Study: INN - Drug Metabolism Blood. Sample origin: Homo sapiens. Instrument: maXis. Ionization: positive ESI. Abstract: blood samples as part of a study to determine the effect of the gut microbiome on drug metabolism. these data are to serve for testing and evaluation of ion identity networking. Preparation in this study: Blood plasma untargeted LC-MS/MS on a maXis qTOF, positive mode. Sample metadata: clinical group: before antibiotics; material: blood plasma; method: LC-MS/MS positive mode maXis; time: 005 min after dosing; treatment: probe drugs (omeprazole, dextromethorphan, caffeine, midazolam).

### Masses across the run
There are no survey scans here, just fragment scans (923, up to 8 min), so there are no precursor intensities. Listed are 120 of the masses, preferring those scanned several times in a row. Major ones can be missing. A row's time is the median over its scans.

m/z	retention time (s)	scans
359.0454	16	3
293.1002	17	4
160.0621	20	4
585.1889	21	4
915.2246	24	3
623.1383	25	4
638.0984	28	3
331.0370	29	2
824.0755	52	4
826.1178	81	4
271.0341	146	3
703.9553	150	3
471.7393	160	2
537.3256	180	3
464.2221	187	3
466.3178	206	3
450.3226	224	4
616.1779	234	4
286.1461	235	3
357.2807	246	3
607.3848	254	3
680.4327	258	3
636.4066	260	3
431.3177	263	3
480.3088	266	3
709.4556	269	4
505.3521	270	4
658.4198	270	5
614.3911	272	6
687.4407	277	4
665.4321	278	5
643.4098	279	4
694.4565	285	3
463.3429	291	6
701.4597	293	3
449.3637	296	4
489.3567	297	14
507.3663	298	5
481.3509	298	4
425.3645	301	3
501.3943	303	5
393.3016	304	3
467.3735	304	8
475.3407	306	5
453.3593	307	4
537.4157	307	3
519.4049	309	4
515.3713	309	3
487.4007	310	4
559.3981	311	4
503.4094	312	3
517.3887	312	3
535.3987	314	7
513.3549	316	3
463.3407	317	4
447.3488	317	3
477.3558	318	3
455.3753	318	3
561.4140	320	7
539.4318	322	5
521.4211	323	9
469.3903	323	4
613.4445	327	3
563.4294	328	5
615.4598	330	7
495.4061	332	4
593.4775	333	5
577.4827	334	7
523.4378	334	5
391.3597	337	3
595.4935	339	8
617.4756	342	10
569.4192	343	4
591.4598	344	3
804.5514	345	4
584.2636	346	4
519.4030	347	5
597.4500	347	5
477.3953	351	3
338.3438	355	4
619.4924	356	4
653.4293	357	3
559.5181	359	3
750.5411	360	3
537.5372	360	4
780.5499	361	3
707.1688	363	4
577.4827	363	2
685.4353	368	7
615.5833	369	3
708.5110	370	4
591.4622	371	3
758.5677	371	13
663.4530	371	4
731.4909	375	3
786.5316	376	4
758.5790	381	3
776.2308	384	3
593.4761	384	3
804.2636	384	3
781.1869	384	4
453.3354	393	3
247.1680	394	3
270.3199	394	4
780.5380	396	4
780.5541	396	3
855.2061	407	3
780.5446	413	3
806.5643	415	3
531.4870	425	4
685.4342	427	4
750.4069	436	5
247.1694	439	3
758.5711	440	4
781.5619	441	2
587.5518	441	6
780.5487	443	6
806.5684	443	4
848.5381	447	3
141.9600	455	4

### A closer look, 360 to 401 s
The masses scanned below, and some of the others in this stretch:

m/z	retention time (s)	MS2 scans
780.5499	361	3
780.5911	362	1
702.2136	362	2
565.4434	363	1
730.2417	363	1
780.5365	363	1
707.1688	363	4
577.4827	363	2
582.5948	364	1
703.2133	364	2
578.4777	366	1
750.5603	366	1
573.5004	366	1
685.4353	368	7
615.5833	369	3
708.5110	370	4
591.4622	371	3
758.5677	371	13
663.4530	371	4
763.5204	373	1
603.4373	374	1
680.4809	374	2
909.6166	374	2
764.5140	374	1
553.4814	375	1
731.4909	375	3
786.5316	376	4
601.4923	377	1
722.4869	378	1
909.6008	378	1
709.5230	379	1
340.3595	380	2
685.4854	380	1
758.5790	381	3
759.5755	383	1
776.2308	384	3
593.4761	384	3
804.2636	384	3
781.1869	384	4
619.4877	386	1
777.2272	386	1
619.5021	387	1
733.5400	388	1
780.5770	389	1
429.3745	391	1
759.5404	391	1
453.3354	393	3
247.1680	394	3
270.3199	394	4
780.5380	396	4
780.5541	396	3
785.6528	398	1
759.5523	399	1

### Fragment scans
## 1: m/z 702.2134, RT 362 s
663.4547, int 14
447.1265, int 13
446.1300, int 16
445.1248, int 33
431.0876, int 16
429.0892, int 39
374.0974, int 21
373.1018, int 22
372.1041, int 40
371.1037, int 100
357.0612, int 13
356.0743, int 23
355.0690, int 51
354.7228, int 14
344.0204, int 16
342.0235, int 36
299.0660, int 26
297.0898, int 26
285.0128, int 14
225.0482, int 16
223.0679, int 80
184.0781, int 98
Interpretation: Likely siloxane background ion. A better scan would help confirm this.

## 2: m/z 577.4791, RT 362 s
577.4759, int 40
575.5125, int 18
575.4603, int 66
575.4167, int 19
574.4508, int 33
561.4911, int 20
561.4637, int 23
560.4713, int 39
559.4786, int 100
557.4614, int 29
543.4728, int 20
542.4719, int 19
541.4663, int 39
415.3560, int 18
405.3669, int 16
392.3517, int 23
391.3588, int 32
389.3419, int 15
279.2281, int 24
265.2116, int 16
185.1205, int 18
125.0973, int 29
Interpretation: Best ion formula, uncertain: C36H65O5+. A better scan would help confirm this.

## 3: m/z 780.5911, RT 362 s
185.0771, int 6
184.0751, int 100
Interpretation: C45H83NO7P+; most likely C45H82NO7P as [M+H]+. No structure assigned. Likely class: Glycerophospholipids.

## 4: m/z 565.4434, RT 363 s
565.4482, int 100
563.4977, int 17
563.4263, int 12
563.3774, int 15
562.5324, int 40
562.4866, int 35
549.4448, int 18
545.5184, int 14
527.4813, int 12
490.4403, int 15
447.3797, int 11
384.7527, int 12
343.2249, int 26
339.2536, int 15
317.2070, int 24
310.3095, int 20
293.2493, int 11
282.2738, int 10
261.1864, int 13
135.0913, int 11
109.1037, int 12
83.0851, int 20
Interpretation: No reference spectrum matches. No formula scored well. Small ions: 83.0851 C6H11+.

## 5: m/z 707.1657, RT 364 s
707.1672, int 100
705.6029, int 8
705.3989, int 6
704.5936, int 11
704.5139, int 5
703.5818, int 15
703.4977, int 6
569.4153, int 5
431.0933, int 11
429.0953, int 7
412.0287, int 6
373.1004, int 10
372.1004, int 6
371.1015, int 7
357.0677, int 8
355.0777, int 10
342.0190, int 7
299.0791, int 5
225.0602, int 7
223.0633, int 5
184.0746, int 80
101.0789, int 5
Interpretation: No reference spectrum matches. Formula candidates: C35H31O16+, score 0.10.

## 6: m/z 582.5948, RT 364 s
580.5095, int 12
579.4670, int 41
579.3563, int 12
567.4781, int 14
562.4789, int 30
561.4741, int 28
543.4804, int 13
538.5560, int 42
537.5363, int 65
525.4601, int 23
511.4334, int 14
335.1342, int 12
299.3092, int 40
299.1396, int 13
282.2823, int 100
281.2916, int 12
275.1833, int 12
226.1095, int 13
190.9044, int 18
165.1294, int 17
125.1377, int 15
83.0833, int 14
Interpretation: Best ion formula, uncertain: C36H76N3O2+. A better scan would help confirm this. Some main peaks are unassigned, so the spectrum may be mixed.

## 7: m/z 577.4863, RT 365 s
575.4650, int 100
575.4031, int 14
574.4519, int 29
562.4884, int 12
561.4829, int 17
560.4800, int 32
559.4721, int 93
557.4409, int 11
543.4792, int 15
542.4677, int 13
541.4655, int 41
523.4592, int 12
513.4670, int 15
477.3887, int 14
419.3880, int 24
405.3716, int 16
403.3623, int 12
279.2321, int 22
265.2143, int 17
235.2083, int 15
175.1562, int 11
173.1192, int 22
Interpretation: Best ion formula, uncertain: C36H65O5+.
Fragment ions: m/z 173.1192 C9H17O3+; m/z 235.2083 C16H27O+; m/z 265.2143 C17H29O2+; m/z 279.2321 C18H31O2+; m/z 405.3716 C27H49O2+; m/z 419.3880 C28H51O2+; m/z 477.3887 C30H53O4+; m/z 513.4670 C35H61O2+ (loss of CH2O2 + H2O); m/z 541.4655 C36H61O3+ (loss of 2 H2O); m/z 559.4721 C36H63O4+ (loss of H2O)

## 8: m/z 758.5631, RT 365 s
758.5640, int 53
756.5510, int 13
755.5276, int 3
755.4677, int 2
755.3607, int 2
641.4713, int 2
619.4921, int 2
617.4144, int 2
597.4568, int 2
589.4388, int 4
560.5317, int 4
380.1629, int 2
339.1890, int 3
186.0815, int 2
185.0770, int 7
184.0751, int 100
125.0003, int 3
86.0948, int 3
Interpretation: C42H81NO8P+; most likely C42H80NO8P as [M+H]+. No structure assigned. Likely class: Glycerophospholipids.

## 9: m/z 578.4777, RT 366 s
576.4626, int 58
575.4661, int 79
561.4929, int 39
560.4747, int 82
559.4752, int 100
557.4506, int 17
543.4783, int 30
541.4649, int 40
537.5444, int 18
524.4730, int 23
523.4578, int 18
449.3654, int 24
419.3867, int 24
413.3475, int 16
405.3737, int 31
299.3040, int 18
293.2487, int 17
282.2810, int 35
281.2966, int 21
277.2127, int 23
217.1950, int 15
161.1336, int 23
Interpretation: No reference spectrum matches. No formula scored well.

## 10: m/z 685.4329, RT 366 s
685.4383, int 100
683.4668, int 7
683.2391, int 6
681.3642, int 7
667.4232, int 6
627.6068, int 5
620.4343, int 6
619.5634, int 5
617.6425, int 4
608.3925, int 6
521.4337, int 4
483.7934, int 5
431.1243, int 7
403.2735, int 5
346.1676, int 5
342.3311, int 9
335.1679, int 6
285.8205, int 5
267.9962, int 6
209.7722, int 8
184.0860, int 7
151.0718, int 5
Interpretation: Best ion formula, uncertain: C42H63NaO4P+. Another ion of the same compound would help confirm this.

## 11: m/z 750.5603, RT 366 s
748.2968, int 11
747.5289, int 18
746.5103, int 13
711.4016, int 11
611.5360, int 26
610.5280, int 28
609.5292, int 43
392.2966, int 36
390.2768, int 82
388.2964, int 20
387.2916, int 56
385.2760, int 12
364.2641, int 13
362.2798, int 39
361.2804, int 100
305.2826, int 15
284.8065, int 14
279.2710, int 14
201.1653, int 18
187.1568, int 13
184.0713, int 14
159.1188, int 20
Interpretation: Best ion formula, uncertain: C40H81NO9P+. A better scan would help confirm this.
Fragment ions: m/z 184.0713 C5H15NO4P+; m/z 201.1653 C15H21+; m/z 279.2710 C19H35O+; m/z 305.2826 C21H37O+; m/z 362.2798 C19H41NO3P+; m/z 387.2916 C25H39O3+; m/z 610.5280 C37H73NO3P+

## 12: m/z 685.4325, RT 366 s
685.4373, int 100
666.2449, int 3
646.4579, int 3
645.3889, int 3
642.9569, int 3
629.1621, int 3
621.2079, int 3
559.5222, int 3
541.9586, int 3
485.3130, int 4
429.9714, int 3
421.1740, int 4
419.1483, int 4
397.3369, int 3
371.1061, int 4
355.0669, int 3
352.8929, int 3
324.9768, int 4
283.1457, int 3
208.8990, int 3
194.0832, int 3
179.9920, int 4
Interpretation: Best ion formula, uncertain: C42H63NaO4P+. Another ion of the same compound would help confirm this.

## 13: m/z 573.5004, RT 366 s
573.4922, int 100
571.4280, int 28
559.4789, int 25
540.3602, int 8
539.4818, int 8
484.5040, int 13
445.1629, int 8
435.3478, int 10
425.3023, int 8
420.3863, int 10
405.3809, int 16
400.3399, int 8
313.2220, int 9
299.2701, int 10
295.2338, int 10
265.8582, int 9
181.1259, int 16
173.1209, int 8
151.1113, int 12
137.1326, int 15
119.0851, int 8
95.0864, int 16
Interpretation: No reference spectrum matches. No formula scored well. Small ions: 95.0864 C7H11+.

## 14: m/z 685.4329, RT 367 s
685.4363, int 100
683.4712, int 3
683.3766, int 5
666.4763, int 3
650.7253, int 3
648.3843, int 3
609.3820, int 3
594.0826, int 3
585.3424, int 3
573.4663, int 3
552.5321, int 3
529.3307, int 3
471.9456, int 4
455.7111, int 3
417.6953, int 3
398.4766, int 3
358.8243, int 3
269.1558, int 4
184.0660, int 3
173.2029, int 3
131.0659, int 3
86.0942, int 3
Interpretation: Best ion formula, uncertain: C42H63NaO4P+. Another ion of the same compound would help confirm this.

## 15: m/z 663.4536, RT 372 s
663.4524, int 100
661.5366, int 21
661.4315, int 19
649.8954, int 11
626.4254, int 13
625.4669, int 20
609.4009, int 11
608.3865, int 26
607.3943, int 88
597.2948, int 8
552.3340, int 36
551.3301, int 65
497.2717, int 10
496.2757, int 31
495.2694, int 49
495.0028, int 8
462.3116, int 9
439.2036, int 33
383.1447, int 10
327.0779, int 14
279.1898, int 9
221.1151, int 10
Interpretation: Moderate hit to Tris(2,4-di-tert-butylphenyl)phosphate, CC(C)(C)c1ccc(OP(=O)(Oc2ccc(C(C)(C)C)cc2C(C)(C)C)Oc2ccc(C(C)(C)C)cc2C(C)(C)C)c(C(C)(C)C)c1; C42H63O4P as [M+H]+. The formula is firmer than the structure. Compound class: Organic acids and derivatives > Organic phosphoric acids and derivatives.
Fragment ions: m/z 383.1447 C22H24O4P+; m/z 439.2036 C26H32O4P+; m/z 495.2694 C30H40O4P+; m/z 551.3301 C34H48O4P+; m/z 607.3943 C38H56O4P+ (loss of C4H8); m/z 663.4524 precursor

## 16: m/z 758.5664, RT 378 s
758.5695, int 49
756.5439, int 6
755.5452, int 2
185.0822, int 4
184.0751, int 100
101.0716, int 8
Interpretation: [M+H]+ of PC 34:2, C42H80NO8P (rule-based lipid annotation).
Fragment ions: m/z 185.0822 C9H13O4+; m/z 758.5695 precursor

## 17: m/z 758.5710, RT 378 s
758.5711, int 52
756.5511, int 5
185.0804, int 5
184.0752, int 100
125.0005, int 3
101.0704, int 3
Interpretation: phosphatidylcholine; PC 34:2; C42H80NO8P; [M+H]+. Only the total of carbons and double bonds is known.

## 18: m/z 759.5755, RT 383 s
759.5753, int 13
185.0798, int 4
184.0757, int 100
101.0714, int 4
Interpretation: Probably PC 34:2, C42H80NO8P, as [M+H]+. What was isolated is the M+1 isotope of that ion.

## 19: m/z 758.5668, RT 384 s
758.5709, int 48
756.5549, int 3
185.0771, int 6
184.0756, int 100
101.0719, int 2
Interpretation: phosphatidylcholine; PC 34:2; C42H80NO8P; [M+H]+.
Fragment ions: m/z 184.0756 C12H10NO+; m/z 758.5709 precursor

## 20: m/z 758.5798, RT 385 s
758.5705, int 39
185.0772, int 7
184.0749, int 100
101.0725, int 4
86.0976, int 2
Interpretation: C42H81NO8P+; most likely C42H80NO8P as [M+H]+. No structure assigned. Likely class: Glycerophospholipids.

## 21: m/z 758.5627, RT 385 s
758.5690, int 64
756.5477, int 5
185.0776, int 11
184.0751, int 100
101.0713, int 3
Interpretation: Tentatively the lipid PC 34:2 (C42H80NO8P, [M+H]+).

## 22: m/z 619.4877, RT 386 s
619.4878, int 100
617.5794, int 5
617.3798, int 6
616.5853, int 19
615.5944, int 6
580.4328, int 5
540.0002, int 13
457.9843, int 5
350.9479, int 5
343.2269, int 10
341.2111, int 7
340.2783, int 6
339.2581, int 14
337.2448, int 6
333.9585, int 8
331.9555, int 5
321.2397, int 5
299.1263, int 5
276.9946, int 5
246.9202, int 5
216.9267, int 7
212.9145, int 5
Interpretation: Best ion formula, uncertain: C36H68NaO6+. Another ion of the same compound would help confirm this.

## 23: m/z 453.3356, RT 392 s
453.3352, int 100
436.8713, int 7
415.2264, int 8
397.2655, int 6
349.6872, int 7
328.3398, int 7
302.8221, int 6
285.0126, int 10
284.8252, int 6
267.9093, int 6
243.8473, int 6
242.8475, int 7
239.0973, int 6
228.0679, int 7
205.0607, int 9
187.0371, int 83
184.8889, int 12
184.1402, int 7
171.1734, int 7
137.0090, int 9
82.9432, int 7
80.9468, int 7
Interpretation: Best ion formula, uncertain: C30H45O3+.
Fragment ions: m/z 171.1734 C11H23O+; m/z 187.0371 C11H7O3+; m/z 453.3352 precursor

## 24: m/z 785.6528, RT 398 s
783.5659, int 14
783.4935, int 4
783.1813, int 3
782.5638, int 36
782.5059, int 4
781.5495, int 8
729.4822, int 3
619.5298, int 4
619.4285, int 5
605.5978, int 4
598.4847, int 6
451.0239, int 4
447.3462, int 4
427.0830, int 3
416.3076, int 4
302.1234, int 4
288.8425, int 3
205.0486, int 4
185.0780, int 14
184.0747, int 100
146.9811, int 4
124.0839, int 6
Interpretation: Probably SM 40:2;O2, C45H89N2O6P, as [M+H]+.

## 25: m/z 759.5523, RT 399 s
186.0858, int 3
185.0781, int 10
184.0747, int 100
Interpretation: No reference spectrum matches. Formula candidates: C44H75N2O8+, score 0.09.

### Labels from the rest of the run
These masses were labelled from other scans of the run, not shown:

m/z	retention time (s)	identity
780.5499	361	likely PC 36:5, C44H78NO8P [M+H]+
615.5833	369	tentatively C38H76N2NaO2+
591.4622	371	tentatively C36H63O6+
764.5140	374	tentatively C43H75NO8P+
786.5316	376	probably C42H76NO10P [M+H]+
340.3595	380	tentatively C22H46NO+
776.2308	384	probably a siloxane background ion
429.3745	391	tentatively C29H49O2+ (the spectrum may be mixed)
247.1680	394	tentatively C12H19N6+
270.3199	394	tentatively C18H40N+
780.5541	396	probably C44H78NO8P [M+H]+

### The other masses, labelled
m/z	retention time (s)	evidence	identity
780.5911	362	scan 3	probably C45H82NO7P [M+H]+
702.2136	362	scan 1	probably a siloxane background ion
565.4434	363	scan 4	unknown
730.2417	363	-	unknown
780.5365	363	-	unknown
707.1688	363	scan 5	unknown
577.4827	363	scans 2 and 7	tentatively C36H65O5+
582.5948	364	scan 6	tentatively C36H76N3O2+ (the spectrum may be mixed)
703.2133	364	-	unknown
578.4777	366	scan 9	unknown
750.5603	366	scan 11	tentatively C40H81NO9P+
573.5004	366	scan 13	unknown
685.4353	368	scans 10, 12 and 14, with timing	probably [M+Na]+ of the molecule that gives 663.4530 (tentatively Tris(2,4-di-tert-butylphenyl)phosphate or an isomer), usually a lab contaminant
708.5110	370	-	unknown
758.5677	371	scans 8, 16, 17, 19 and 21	PC 34:2, C42H80NO8P [M+H]+
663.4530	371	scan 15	tentatively Tris(2,4-di-tert-butylphenyl)phosphate or an isomer, C42H63O4P [M+H]+, usually a lab contaminant
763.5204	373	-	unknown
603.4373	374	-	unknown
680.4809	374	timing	probably [M+NH4]+ of the molecule that gives 663.4530 (tentatively Tris(2,4-di-tert-butylphenyl)phosphate or an isomer), usually a lab contaminant
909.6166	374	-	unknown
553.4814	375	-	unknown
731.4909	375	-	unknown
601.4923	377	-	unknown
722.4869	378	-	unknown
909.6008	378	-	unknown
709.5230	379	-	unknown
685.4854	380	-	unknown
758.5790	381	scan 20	probably C42H80NO8P [M+H]+
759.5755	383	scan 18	perhaps an isotope peak of C42H81NO8P+
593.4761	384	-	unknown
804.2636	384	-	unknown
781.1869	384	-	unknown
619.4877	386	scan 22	tentatively C36H68NaO6+
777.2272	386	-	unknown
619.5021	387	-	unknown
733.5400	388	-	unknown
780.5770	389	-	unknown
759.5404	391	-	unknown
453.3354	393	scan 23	tentatively C30H45O3+
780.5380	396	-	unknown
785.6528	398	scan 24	likely SM 40:2;O2, C45H89N2O6P [M+H]+
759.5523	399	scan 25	unknown

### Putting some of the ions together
- At 371 s, 3 masses probably come from one molecule, tentatively Tris(2,4-di-tert-butylphenyl)phosphate or an isomer (C42H63O4P), usually a lab contaminant: 663.4530 [M+H]+, 685.4353 [M+Na]+ and 680.4809 [M+NH4]+.